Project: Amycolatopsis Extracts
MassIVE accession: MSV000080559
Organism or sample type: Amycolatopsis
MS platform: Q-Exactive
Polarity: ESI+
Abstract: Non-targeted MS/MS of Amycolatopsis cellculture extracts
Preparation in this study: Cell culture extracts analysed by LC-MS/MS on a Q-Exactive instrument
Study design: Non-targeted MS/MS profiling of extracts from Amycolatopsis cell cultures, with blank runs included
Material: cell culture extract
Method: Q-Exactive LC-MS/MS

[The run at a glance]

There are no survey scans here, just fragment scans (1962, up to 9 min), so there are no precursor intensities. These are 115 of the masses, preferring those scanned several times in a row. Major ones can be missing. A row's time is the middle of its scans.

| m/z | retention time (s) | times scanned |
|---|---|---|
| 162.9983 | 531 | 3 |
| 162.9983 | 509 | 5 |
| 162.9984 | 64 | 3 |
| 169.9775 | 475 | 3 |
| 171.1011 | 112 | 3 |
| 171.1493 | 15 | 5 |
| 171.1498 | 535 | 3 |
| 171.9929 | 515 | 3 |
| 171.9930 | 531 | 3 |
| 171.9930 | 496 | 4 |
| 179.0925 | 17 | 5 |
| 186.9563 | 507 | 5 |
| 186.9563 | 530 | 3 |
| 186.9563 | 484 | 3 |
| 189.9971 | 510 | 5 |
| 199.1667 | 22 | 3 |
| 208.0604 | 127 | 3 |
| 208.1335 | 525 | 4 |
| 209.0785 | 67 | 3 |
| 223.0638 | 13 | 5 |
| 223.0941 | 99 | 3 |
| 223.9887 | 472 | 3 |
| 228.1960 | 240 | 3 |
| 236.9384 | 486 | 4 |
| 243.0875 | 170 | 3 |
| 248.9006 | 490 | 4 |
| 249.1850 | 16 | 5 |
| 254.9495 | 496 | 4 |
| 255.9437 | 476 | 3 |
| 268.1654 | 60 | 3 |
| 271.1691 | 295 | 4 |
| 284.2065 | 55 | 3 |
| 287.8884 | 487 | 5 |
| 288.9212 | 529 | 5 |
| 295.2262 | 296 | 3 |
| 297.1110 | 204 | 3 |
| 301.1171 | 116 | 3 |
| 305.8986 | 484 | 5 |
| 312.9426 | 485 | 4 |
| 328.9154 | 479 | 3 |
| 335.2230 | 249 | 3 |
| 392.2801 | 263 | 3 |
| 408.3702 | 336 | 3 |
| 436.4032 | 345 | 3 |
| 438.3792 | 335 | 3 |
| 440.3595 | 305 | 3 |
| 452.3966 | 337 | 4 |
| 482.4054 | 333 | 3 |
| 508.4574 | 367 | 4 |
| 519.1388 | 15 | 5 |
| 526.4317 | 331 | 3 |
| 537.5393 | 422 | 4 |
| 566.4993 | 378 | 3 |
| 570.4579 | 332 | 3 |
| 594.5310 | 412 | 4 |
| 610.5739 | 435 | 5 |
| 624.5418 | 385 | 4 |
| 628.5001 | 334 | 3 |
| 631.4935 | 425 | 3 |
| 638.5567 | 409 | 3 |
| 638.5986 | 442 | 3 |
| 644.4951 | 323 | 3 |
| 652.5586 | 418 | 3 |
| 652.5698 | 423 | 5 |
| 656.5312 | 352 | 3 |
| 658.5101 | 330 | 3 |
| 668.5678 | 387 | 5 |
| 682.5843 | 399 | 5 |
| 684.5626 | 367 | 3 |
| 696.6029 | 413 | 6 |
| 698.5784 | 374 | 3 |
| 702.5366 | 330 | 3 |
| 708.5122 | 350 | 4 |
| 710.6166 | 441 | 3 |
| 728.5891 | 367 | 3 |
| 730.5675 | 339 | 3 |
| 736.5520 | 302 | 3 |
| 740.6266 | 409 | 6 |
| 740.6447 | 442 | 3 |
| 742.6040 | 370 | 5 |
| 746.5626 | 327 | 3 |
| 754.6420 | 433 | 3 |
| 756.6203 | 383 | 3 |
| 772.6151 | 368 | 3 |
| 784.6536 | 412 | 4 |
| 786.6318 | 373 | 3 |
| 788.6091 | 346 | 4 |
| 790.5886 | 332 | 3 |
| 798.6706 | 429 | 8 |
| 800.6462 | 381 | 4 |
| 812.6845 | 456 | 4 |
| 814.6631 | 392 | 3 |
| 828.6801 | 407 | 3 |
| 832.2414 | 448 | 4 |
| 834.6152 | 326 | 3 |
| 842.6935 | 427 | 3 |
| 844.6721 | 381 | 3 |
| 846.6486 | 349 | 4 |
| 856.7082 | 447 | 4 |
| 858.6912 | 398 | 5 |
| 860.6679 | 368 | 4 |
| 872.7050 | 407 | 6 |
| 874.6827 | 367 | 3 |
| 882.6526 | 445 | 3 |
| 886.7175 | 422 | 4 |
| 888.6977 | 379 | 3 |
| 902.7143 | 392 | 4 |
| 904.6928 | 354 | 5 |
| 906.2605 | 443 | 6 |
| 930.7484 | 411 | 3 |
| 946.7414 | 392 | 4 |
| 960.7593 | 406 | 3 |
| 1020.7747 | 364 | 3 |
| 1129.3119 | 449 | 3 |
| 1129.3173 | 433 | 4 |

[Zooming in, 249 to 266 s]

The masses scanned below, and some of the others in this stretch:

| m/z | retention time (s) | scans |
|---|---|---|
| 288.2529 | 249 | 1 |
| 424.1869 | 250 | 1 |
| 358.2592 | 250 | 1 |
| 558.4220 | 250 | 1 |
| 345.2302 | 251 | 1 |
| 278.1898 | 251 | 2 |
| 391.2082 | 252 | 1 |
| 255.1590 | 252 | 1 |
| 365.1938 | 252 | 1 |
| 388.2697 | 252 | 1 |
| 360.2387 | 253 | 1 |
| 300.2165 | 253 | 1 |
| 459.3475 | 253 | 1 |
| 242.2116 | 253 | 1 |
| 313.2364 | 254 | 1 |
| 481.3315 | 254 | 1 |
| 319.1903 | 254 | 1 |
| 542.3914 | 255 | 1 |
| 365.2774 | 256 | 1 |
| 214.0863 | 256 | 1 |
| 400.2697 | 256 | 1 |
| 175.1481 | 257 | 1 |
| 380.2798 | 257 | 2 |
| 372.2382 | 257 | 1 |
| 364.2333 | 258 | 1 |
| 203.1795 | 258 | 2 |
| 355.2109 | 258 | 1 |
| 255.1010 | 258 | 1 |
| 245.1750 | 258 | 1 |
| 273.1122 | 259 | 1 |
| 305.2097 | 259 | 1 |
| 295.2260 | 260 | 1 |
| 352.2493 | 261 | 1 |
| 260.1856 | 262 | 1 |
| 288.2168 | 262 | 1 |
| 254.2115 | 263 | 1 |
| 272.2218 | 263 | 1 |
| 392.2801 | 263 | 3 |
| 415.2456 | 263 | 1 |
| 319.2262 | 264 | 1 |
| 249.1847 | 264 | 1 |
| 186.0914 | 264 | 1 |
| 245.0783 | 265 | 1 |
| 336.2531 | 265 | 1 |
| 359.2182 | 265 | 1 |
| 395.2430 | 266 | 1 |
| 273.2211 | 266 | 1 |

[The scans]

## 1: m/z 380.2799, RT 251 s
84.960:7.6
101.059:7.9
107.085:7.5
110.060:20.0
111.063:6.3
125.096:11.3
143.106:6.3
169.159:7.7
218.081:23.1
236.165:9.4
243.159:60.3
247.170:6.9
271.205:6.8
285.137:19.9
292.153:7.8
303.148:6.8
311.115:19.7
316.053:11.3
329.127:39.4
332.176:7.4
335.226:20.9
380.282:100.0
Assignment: Best ion formula, uncertain: C22H38NO4+.

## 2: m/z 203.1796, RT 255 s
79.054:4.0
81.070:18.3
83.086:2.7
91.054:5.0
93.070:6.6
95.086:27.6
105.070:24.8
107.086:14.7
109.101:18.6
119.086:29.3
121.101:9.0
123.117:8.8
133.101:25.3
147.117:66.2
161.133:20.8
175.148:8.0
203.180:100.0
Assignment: Composition C15H23+; not identified further. Confidence 1.00.
Peak assignments:
- 203.180 = C15H23+ (precursor)
- 175.148 = C13H19+ (C2H4 lost)
- 161.133 = C12H17+ (C3H6 lost)
- 147.117 = C11H15+ (C4H8 lost)
- 133.101 = C10H13+ (C5H10 lost)
- 123.117 = C9H15+ (C6H8 lost)
- 121.101 = C9H13+ (C6H10 lost)
- 119.086 = C9H11+ (C6H12 lost)
- 109.101 = C8H13+ (C7H10 lost)
- 107.086 = C8H11+ (C7H12 lost)
- 105.070 = C8H9+ (C7H14 lost)
- 95.086 = C7H11+ (C8H12 lost)
- 93.070 = C7H9+ (C8H14 lost)
- 91.054 = C7H7+ (C8H16 lost)
- 83.086 = C6H11+ (C9H12 lost)
- 81.070 = C6H9+ (C9H14 lost)
- 79.054 = C6H7+ (C9H16 lost)

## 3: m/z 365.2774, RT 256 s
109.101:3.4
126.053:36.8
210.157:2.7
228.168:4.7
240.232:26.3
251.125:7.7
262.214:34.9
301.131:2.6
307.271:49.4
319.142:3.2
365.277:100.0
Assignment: [M+Na]+ of C19H38N2O3: Lauramidopropyl betaine, CCCCCCCCCCCC(=O)NCCC[N+](C)(C)CC(=O)[O-], or an isomer much like it. Confidence 0.92.
Peak assignments:
- 365.277 = C19H38N2NaO3+ (precursor)
- 307.271 = C17H36N2NaO+ (C2H2O2 lost)
- 262.214 = C15H29NNaO+ (C4H9NO2 lost)
- 240.232 = C15H30NO+ (C4H8NNaO2 lost)
- 126.053 = C4H9NNaO2+
- 109.101 = C8H13+

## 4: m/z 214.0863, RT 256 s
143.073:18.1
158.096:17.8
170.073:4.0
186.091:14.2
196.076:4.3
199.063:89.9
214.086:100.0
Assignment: Composition C13H12NO2+; not identified further. Confidence 1.00.
Peak assignments:
- 214.086 = C13H12NO2+ (precursor)
- 199.063 = C12H9NO2+•
- 196.076 = C13H10NO+ (H2O lost)
- 186.091 = C12H12NO+ (CO lost)
- 158.096 = C11H12N+ (C2O2 lost)
- 143.073 = C10H9N+•

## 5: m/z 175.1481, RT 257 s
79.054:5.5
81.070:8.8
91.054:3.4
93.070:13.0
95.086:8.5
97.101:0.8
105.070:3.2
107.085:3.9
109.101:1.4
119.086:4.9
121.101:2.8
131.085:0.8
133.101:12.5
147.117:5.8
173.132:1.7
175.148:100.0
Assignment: Composition C13H19+; not identified further. Confidence 1.00.
Peak assignments:
- 175.148 = C13H19+ (precursor)
- 147.117 = C11H15+ (C2H4 lost)
- 133.101 = C10H13+ (C3H6 lost)
- 131.085 = C10H11+ (C3H8 lost)
- 121.101 = C9H13+ (C4H6 lost)
- 119.086 = C9H11+ (C4H8 lost)
- 109.101 = C8H13+ (C5H6 lost)
- 107.085 = C8H11+ (C5H8 lost)
- 105.070 = C8H9+ (C5H10 lost)
- 97.101 = C7H13+ (C6H6 lost)
- 95.086 = C7H11+ (C6H8 lost)
- 93.070 = C7H9+ (C6H10 lost)
- 91.054 = C7H7+ (C6H12 lost)
- 81.070 = C6H9+ (C7H10 lost)
- 79.054 = C6H7+ (C7H12 lost)

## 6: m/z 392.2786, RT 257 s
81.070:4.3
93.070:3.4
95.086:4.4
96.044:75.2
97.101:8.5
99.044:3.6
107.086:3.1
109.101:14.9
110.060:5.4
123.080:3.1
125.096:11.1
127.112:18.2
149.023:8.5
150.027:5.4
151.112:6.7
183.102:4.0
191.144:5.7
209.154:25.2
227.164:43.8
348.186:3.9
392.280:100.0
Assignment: Best ion formula, uncertain: C23H38NO4+. This scan alone may not settle the call. Confidence 0.67.
Peak assignments:
- 392.280 = C23H38NO4+ (precursor)
- 227.164 = C13H23O3+ (C10H15NO lost)
- 209.154 = C13H21O2+ (C10H17NO2 lost)
- 191.144 = C13H19O+
- 183.102 = C10H15O3+
- 151.112 = C10H15O+
- 149.023 = C8H5O3+
- 127.112 = C8H15O+
- 125.096 = C8H13O+
- 123.080 = C8H11O+
- 110.060 = C6H8NO+
- 109.101 = C8H13+
- 107.086 = C8H11+
- 99.044 = C5H7O2+
- 97.101 = C7H13+
- 96.044 = C5H6NO+
- 95.086 = C7H11+
- 93.070 = C7H9+
- 81.070 = C6H9+

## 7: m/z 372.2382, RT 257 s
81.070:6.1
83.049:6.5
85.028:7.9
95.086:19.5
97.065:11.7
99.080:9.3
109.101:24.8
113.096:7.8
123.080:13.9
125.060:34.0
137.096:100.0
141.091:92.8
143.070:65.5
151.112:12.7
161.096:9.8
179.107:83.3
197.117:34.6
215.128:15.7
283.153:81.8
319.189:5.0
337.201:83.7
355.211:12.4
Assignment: C19H34NO6+; most likely C19H30O6 as [M+NH4]+. No structure assigned. Confidence 0.99.
Peak assignments:
- 355.211 = C19H31O6+ (NH3 lost)
- 337.201 = C19H29O5+ (H2O + NH3 lost)
- 319.189 = C19H27O4+ (2 H2O + NH3 lost)
- 283.153 = C15H23O5+ (C4H11NO lost)
- 215.128 = C11H19O4+ (C8H15NO2 lost)
- 197.117 = C11H17O3+ (C8H17NO3 lost)
- 179.107 = C11H15O2+ (C8H19NO4 lost)
- 161.096 = C11H13O+
- 151.112 = C10H15O+
- 143.070 = C7H11O3+
- 141.091 = C8H13O2+
- 137.096 = C9H13O+
- 125.060 = C7H9O2+
- 123.080 = C8H11O+
- 113.096 = C7H13O+
- 109.101 = C8H13+
- 99.080 = C6H11O+
- 97.065 = C6H9O+
- 95.086 = C7H11+
- 85.028 = C4H5O2+
- 83.049 = C5H7O+
- 81.070 = C6H9+

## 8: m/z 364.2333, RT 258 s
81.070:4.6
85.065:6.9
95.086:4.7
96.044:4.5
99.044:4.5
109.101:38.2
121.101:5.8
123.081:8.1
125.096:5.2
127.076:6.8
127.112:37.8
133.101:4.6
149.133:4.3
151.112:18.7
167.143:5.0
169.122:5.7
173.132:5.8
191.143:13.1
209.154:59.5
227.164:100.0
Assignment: Fragments with one fitting formula: 121.101 C9H13+, 109.101 C8H13+. Formula candidates: C17H34NO7+ 0.44.

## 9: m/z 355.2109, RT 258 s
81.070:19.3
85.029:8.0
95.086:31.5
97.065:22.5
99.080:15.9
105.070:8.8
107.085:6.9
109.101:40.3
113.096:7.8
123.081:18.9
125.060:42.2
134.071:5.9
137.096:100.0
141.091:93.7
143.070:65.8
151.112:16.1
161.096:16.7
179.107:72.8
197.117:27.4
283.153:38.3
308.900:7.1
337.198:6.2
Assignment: Comes out with scan 7, and the two masses fit one molecule, C19H30O6, as [M+NH4]+ there and [M+H]+ here. So this ion is probably C19H31O6+.
Peak assignments:
- 283.153 = C15H23O5+ (C4H8O lost)
- 197.117 = C11H17O3+ (C8H14O3 lost)
- 179.107 = C11H15O2+ (C8H16O4 lost)
- 161.096 = C11H13O+ (C8H18O5 lost)
- 151.112 = C10H15O+
- 143.070 = C7H11O3+
- 141.091 = C8H13O2+
- 137.096 = C9H13O+
- 125.060 = C7H9O2+
- 123.081 = C8H11O+
- 113.096 = C7H13O+
- 109.101 = C8H13+
- 107.085 = C8H11+
- 105.070 = C8H9+
- 99.080 = C6H11O+
- 97.065 = C6H9O+
- 95.086 = C7H11+
- 85.029 = C4H5O2+
- 81.070 = C6H9+

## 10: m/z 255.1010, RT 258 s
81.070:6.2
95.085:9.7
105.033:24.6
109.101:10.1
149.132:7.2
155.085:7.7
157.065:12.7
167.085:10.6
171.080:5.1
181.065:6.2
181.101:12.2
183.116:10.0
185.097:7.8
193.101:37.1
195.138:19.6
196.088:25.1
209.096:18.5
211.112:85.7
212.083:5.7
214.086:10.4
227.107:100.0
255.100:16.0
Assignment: Composition C16H15O3+; not identified further. Confidence 1.00.
Peak assignments:
- 255.100 = C16H15O3+ (precursor)
- 227.107 = C15H15O2+ (CO lost)
- 211.112 = C15H15O+ (CO2 lost)
- 209.096 = C15H13O+ (CH2O2 lost)
- 196.088 = C14H12O+•
- 193.101 = C15H13+ (CH2O3 lost)
- 185.097 = C13H13O+ (C3H2O2 lost)
- 183.116 = C14H15+ (C2O3 lost)
- 181.101 = C14H13+ (C2H2O3 lost)
- 181.065 = C13H9O+ (C3H6O2 lost)
- 171.080 = C12H11O+ (C4H4O2 lost)
- 167.085 = C13H11+ (C3H4O3 lost)
- 157.065 = C11H9O+ (C5H6O2 lost)
- 155.085 = C12H11+ (C4H4O3 lost)
- 105.033 = C7H5O+ (C9H10O2 lost)
- 81.070 = C6H9+ (C10H6O3 lost)

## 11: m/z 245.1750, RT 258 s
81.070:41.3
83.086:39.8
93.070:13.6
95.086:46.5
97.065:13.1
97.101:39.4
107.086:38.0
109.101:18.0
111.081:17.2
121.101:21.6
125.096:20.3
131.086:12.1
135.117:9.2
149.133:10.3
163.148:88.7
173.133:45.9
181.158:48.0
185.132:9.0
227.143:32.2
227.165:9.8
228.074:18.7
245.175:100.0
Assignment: Tentative: Brassylic acid (C13H24O4, [M+H]+), O=C(O)CCCCCCCCCCCC(=O)O, or a close isomer. Chain isomers are possible.
Peak assignments:
- 245.175 = C13H25O4+ (precursor)
- 227.165 = C13H23O3+ (H2O lost)
- 181.158 = C12H21O+ (CH2O2 + H2O lost)
- 173.133 = C13H17+
- 163.148 = C12H19+
- 149.133 = C11H17+
- 135.117 = C10H15+
- 131.086 = C10H11+
- 125.096 = C8H13O+ (C5H12O3 lost)
- 121.101 = C9H13+
- 111.081 = C7H11O+ (C6H14O3 lost)
- 109.101 = C8H13+ (C5H12O4 lost)
- 107.086 = C8H11+
- 97.101 = C7H13+ (C6H12O4 lost)
- 97.065 = C6H9O+ (C7H16O3 lost)
- 95.086 = C7H11+ (C6H14O4 lost)
- 93.070 = C7H9+
- 83.086 = C6H11+ (C7H14O4 lost)
- 81.070 = C6H9+ (C7H16O4 lost)

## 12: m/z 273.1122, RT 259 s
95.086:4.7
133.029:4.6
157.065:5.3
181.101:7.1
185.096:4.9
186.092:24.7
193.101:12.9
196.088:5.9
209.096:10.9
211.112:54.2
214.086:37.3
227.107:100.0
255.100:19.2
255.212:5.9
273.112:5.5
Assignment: C16H17O4+; most likely C16H16O4 as [M+H]+. No structure assigned. Confidence 0.92.
Peak assignments:
- 273.112 = C16H17O4+ (precursor)
- 255.100 = C16H15O3+ (H2O lost)
- 227.107 = C15H15O2+ (CH2O2 lost)
- 211.112 = C15H15O+ (CH2O3 lost)
- 209.096 = C15H13O+ (CH2O2 + H2O lost)
- 193.101 = C15H13+ (CH4O4 lost)
- 185.096 = C13H13O+ (C3H4O3 lost)
- 181.101 = C14H13+ (C2H4O4 lost)
- 157.065 = C11H9O+ (C5H8O3 lost)
- 133.029 = C8H5O2+ (C8H12O2 lost)
- 95.086 = C7H11+ (C9H6O4 lost)

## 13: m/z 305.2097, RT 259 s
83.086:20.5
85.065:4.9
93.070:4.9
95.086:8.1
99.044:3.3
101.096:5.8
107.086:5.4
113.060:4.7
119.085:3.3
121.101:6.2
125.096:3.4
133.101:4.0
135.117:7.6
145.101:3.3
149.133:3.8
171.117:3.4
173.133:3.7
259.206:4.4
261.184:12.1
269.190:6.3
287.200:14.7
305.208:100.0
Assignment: Mass differences fit H2O to 287.200, 2 H2O to 269.190, CH2O2 to 259.206. Formula candidates: C19H29O3+ 0.89; C17H30NaO3+ 0.08. Under C19H29O3+: fragment formulas: 287.200 C19H27O2+, 269.190 C19H25O+, 261.184 C17H25O2+, 259.206 C18H27O+, 173.133 C13H17+, 171.117 C13H15+, 149.133 C11H17+, 145.101 C11H13+, 135.117 C10H15+, 133.101 C10H13+, 125.096 C8H13O+, 121.101 C9H13+, 119.085 C9H11+, 113.060 C6H9O2+, 107.086 C8H11+, 101.096 C6H13O+, 99.044 C5H7O2+, 95.086 C7H11+, 93.070 C7H9+, 85.065 C5H9O+, 83.086 C6H11+. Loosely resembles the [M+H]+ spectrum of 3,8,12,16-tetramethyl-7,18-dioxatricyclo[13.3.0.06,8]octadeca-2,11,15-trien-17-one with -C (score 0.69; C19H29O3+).

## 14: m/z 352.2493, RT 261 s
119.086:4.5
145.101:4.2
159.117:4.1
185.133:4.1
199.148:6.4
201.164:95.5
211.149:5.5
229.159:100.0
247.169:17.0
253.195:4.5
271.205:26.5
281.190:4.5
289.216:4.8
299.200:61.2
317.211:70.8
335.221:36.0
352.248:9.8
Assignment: C20H34NO4+; most likely C20H30O4 as [M+NH4]+. No structure assigned. Confidence 0.98.
Peak assignments:
- 352.248 = C20H34NO4+ (precursor)
- 335.221 = C20H31O4+ (NH3 lost)
- 317.211 = C20H29O3+ (H2O + NH3 lost)
- 299.200 = C20H27O2+ (2 H2O + NH3 lost)
- 289.216 = C19H29O2+ (CH5NO2 lost)
- 281.190 = C20H25O+
- 271.205 = C19H27O+
- 253.195 = C19H25+
- 247.169 = C16H23O2+ (C4H11NO2 lost)
- 201.164 = C15H21+ (C5H13NO4 lost)
- 185.133 = C14H17+
- 159.117 = C12H15+ (C8H19NO4 lost)
- 145.101 = C11H13+
- 119.086 = C9H11+

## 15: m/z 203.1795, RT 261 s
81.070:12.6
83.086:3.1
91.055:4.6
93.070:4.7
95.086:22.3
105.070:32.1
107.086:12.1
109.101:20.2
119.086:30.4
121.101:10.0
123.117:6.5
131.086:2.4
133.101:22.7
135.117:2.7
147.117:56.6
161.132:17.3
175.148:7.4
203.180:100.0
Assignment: Composition C15H23+; not identified further. Confidence 1.00.
Peak assignments:
- 203.180 = C15H23+ (precursor)
- 175.148 = C13H19+ (C2H4 lost)
- 161.132 = C12H17+ (C3H6 lost)
- 147.117 = C11H15+ (C4H8 lost)
- 135.117 = C10H15+ (C5H8 lost)
- 133.101 = C10H13+ (C5H10 lost)
- 131.086 = C10H11+ (C5H12 lost)
- 123.117 = C9H15+ (C6H8 lost)
- 121.101 = C9H13+ (C6H10 lost)
- 119.086 = C9H11+ (C6H12 lost)
- 109.101 = C8H13+ (C7H10 lost)
- 107.086 = C8H11+ (C7H12 lost)
- 105.070 = C8H9+ (C7H14 lost)
- 95.086 = C7H11+ (C8H12 lost)
- 93.070 = C7H9+ (C8H14 lost)
- 91.055 = C7H7+ (C8H16 lost)
- 83.086 = C6H11+ (C9H12 lost)
- 81.070 = C6H9+ (C9H14 lost)

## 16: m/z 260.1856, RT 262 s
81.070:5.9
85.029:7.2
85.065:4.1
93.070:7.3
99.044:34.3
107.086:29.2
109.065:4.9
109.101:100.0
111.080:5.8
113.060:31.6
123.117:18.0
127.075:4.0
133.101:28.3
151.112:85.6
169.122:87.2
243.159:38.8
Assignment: Composition C13H26NO4+; not identified further. Confidence 1.00.
Peak assignments:
- 243.159 = C13H23O4+ (NH3 lost)
- 169.122 = C10H17O2+ (C3H9NO2 lost)
- 151.112 = C10H15O+
- 133.101 = C10H13+
- 127.075 = C7H11O2+ (C6H15NO2 lost)
- 123.117 = C9H15+ (C4H11NO4 lost)
- 113.060 = C6H9O2+ (C7H17NO2 lost)
- 111.080 = C7H11O+ (C6H15NO3 lost)
- 109.101 = C8H13+ (C5H13NO4 lost)
- 109.065 = C7H9O+
- 107.086 = C8H11+
- 99.044 = C5H7O2+ (C8H19NO2 lost)
- 93.070 = C7H9+
- 85.065 = C5H9O+ (C8H17NO3 lost)
- 85.029 = C4H5O2+ (C9H21NO2 lost)
- 81.070 = C6H9+ (C7H17NO4 lost)

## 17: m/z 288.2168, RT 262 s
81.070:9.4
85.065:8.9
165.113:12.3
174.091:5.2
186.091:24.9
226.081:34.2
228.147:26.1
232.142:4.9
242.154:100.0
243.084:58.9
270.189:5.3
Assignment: Composition C15H30NO4+; not identified further. This scan alone may not settle the call. Much of the strong signal is not assigned to this ion.

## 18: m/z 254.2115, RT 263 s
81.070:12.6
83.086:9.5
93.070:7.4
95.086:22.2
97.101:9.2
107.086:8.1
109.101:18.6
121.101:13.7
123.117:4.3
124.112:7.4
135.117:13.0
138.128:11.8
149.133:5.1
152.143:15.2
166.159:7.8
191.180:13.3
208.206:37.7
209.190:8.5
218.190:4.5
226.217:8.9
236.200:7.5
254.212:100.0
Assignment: Composition C15H28NO2+; not identified further. Confidence 0.99.
Peak assignments:
- 254.212 = C15H28NO2+ (precursor)
- 236.200 = C15H26NO+ (H2O lost)
- 226.217 = C14H28NO+ (CO lost)
- 218.190 = C15H24N+ (2 H2O lost)
- 209.190 = C14H25O+ (CH3NO lost)
- 208.206 = C14H26N+ (CH2O2 lost)
- 191.180 = C14H23+ (CH5NO2 lost)
- 166.159 = C11H20N+ (C4H8O2 lost)
- 152.143 = C10H18N+ (C5H10O2 lost)
- 149.133 = C11H17+ (C4H11NO2 lost)
- 138.128 = C9H16N+ (C6H12O2 lost)
- 135.117 = C10H15+ (C5H13NO2 lost)
- 124.112 = C8H14N+ (C7H14O2 lost)
- 123.117 = C9H15+ (C6H13NO2 lost)
- 121.101 = C9H13+ (C6H15NO2 lost)
- 109.101 = C8H13+ (C7H15NO2 lost)
- 107.086 = C8H11+ (C7H17NO2 lost)
- 97.101 = C7H13+ (C8H15NO2 lost)
- 95.086 = C7H11+ (C8H17NO2 lost)
- 93.070 = C7H9+ (C8H19NO2 lost)
- 83.086 = C6H11+ (C9H17NO2 lost)
- 81.070 = C6H9+ (C9H19NO2 lost)

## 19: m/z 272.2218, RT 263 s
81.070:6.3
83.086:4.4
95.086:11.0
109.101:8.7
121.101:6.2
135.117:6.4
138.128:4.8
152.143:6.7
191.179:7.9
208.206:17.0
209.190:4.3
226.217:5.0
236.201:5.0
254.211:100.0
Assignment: C15H30NO3+; most likely C15H29NO3 as [M+H]+. No structure assigned. Confidence 0.98.
Structure candidates for C15H29NO3 [M+H]+, most likely first:
- 0.16 15-amino-15-oxopentadecanoic acid, NC(=O)CCCCCCCCCCCCCC(=O)O (in silico)
- 0.84 something else
Peak assignments:
- 254.211 = C15H28NO2+ (H2O lost)
- 236.201 = C15H26NO+ (2 H2O lost)
- 226.217 = C14H28NO+ (CH2O2 lost)
- 209.190 = C14H25O+ (CH5NO2 lost)
- 208.206 = C14H26N+ (CH2O2 + H2O lost)
- 191.179 = C14H23+
- 152.143 = C10H18N+ (C5H12O3 lost)
- 138.128 = C9H16N+ (C6H14O3 lost)
- 135.117 = C10H15+
- 121.101 = C9H13+
- 109.101 = C8H13+ (C7H17NO3 lost)
- 95.086 = C7H11+ (C8H19NO3 lost)
- 83.086 = C6H11+ (C9H19NO3 lost)
- 81.070 = C6H9+ (C9H21NO3 lost)

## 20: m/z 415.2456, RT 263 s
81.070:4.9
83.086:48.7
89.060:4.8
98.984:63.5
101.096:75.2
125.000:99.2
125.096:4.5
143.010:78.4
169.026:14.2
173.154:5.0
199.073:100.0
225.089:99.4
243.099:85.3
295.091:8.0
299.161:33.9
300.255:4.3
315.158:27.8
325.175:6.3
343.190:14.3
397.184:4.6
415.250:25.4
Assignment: C18H39O8P, [M+H]+: CCCCOCCOP(=O)(OCCOCCCC)OCCOCCC(C)O or an isomer (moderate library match).
Peak assignments:
- 415.250 = C18H40O8P+ (precursor)
- 343.190 = C14H32O7P+ (C4H8O lost)
- 315.158 = C12H28O7P+ (C6H12O lost)
- 299.161 = C12H28O6P+ (C6H12O2 lost)
- 243.099 = C8H20O6P+ (C10H20O2 lost)
- 225.089 = C8H18O5P+ (C10H22O3 lost)
- 199.073 = C6H16O5P+
- 169.026 = C4H10O5P+
- 143.010 = C2H8O5P+
- 125.000 = C2H6O4P+
- 101.096 = C6H13O+
- 98.984 = H4O4P+
- 89.060 = C4H9O2+
- 83.086 = C6H11+
- 81.070 = C6H9+

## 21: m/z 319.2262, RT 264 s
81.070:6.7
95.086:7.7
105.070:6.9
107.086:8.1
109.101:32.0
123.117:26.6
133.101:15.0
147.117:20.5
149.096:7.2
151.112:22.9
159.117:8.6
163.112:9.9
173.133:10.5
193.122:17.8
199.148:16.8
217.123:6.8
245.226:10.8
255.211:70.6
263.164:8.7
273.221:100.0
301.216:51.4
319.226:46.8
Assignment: Composition C20H31O3+; not identified further. Confidence 1.00.
Peak assignments:
- 319.226 = C20H31O3+ (precursor)
- 301.216 = C20H29O2+ (H2O lost)
- 273.221 = C19H29O+ (CH2O2 lost)
- 263.164 = C16H23O3+ (C4H8 lost)
- 255.211 = C19H27+ (CH2O2 + H2O lost)
- 245.226 = C18H29+ (C2H2O3 lost)
- 217.123 = C14H17O2+ (C6H14O lost)
- 199.148 = C15H19+ (C5H12O3 lost)
- 193.122 = C12H17O2+ (C8H14O lost)
- 173.133 = C13H17+ (C7H14O3 lost)
- 163.112 = C11H15O+ (C9H16O2 lost)
- 159.117 = C12H15+ (C8H16O3 lost)
- 151.112 = C10H15O+ (C10H16O2 lost)
- 149.096 = C10H13O+ (C10H18O2 lost)
- 147.117 = C11H15+ (C9H16O3 lost)
- 133.101 = C10H13+ (C10H18O3 lost)
- 123.117 = C9H15+ (C11H16O3 lost)
- 109.101 = C8H13+
- 107.086 = C8H11+
- 105.070 = C8H9+
- 95.086 = C7H11+
- 81.070 = C6H9+

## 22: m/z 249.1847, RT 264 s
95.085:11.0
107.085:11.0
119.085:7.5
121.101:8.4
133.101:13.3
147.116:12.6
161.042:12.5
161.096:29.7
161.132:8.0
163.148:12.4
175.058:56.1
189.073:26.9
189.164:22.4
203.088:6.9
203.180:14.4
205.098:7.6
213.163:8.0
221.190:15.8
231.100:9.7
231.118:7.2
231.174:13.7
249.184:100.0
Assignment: Composition C16H25O2+; not identified further. Confidence 1.00.
Peak assignments:
- 249.184 = C16H25O2+ (precursor)
- 231.174 = C16H23O+ (H2O lost)
- 221.190 = C15H25O+ (CO lost)
- 213.163 = C16H21+ (2 H2O lost)
- 203.180 = C15H23+ (CH2O2 lost)
- 189.164 = C14H21+ (C2H4O2 lost)
- 163.148 = C12H19+ (C4H6O2 lost)
- 161.132 = C12H17+ (C4H8O2 lost)
- 161.096 = C11H13O+ (C5H12O lost)
- 147.116 = C11H15+ (C5H10O2 lost)
- 133.101 = C10H13+ (C6H12O2 lost)
- 121.101 = C9H13+ (C7H12O2 lost)
- 119.085 = C9H11+ (C7H14O2 lost)
- 107.085 = C8H11+ (C8H14O2 lost)
- 95.085 = C7H11+ (C9H14O2 lost)

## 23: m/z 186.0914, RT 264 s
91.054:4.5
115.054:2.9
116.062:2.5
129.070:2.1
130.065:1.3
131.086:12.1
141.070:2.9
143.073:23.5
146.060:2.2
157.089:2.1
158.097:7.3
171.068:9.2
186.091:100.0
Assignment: Composition C12H12NO+; not identified further. Confidence 1.00.
Peak assignments:
- 186.091 = C12H12NO+ (precursor)
- 171.068 = C11H9NO+•
- 158.097 = C11H12N+ (CO lost)
- 146.060 = C9H8NO+ (C3H4 lost)
- 143.073 = C10H9N+•
- 141.070 = C11H9+ (CH3NO lost)
- 131.086 = C10H11+ (C2HNO lost)
- 130.065 = C9H8N+ (C3H4O lost)
- 129.070 = C10H9+ (C2H3NO lost)
- 116.062 = C9H8+•
- 115.054 = C9H7+ (C3H5NO lost)
- 91.054 = C7H7+ (C5H5NO lost)

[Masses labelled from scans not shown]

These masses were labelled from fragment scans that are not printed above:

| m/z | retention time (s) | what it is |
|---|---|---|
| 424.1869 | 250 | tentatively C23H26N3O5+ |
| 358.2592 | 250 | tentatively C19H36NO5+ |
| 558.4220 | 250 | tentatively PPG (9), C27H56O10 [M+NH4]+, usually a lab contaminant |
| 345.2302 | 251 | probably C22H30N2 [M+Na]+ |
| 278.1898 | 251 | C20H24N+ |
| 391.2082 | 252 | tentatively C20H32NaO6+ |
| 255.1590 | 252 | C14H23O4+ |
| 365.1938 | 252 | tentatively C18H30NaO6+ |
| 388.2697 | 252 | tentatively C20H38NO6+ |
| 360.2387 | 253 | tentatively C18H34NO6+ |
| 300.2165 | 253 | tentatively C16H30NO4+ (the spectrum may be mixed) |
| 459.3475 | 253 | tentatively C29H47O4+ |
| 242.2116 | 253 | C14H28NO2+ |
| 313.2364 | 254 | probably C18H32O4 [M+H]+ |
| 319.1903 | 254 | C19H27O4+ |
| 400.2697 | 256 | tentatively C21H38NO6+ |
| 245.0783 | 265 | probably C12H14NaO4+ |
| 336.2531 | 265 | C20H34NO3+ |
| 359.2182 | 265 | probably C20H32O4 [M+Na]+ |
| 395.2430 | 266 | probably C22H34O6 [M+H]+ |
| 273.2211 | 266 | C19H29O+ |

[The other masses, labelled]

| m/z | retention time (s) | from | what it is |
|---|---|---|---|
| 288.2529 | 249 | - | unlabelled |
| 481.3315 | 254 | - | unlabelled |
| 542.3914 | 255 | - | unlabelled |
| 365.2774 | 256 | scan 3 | Lauramidopropyl betaine or an isomer, C19H38N2O3 [M+Na]+, usually a lab contaminant |
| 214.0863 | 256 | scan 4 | C13H12NO2+ |
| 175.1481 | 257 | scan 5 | C13H19+ |
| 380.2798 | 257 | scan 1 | tentatively C22H38NO4+ |
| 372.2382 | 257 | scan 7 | probably C19H30O6 [M+NH4]+ |
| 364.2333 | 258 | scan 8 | unlabelled |
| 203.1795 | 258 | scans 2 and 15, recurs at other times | C15H23+ (perhaps background, or a peak's tail) |
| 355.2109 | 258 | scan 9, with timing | probably [M+H]+ of the molecule that gives 372.2382 (C19H30O6) |
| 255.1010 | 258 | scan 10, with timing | probably [M+H-H2O]+ of the molecule that gives 273.1122 (C16H16O4) |
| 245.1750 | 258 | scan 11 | tentatively Brassylic acid or an isomer, C13H24O4 [M+H]+, usually a lab contaminant |
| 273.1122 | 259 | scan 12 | probably C16H16O4 [M+H]+ |
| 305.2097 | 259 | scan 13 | unlabelled |
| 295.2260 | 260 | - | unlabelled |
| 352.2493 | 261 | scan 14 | probably C20H30O4 [M+NH4]+ |
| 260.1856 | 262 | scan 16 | C13H26NO4+ |
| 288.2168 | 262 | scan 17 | probably C15H30NO4+ (the spectrum may be mixed) |
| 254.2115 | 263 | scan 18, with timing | probably [M+H-H2O]+ of the molecule that gives 272.2218 (C15H29NO3) |
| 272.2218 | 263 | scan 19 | probably C15H29NO3 [M+H]+ |
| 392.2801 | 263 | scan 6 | tentatively C23H38NO4+ |
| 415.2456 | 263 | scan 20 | tentatively CCCCOCCOP(=O)(OCCOCCCC)OCCOCCC(C)O or an isomer, C18H39O8P [M+H]+, usually a lab contaminant |
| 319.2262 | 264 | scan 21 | C20H31O3+ |
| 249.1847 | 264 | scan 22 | C16H25O2+ |
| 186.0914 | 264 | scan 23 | C12H12NO+ |

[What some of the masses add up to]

- At 257 s, 2 masses probably come from one molecule, C19H30O6: 372.2382 [M+NH4]+ and 355.2109 [M+H]+.
- At 259 s, 2 masses probably come from one molecule, C16H16O4: 273.1122 [M+H]+ and 255.1010 [M+H-H2O]+.
- At 263 s, 2 masses probably come from one molecule, C15H29NO3: 272.2218 [M+H]+ and 254.2115 [M+H-H2O]+.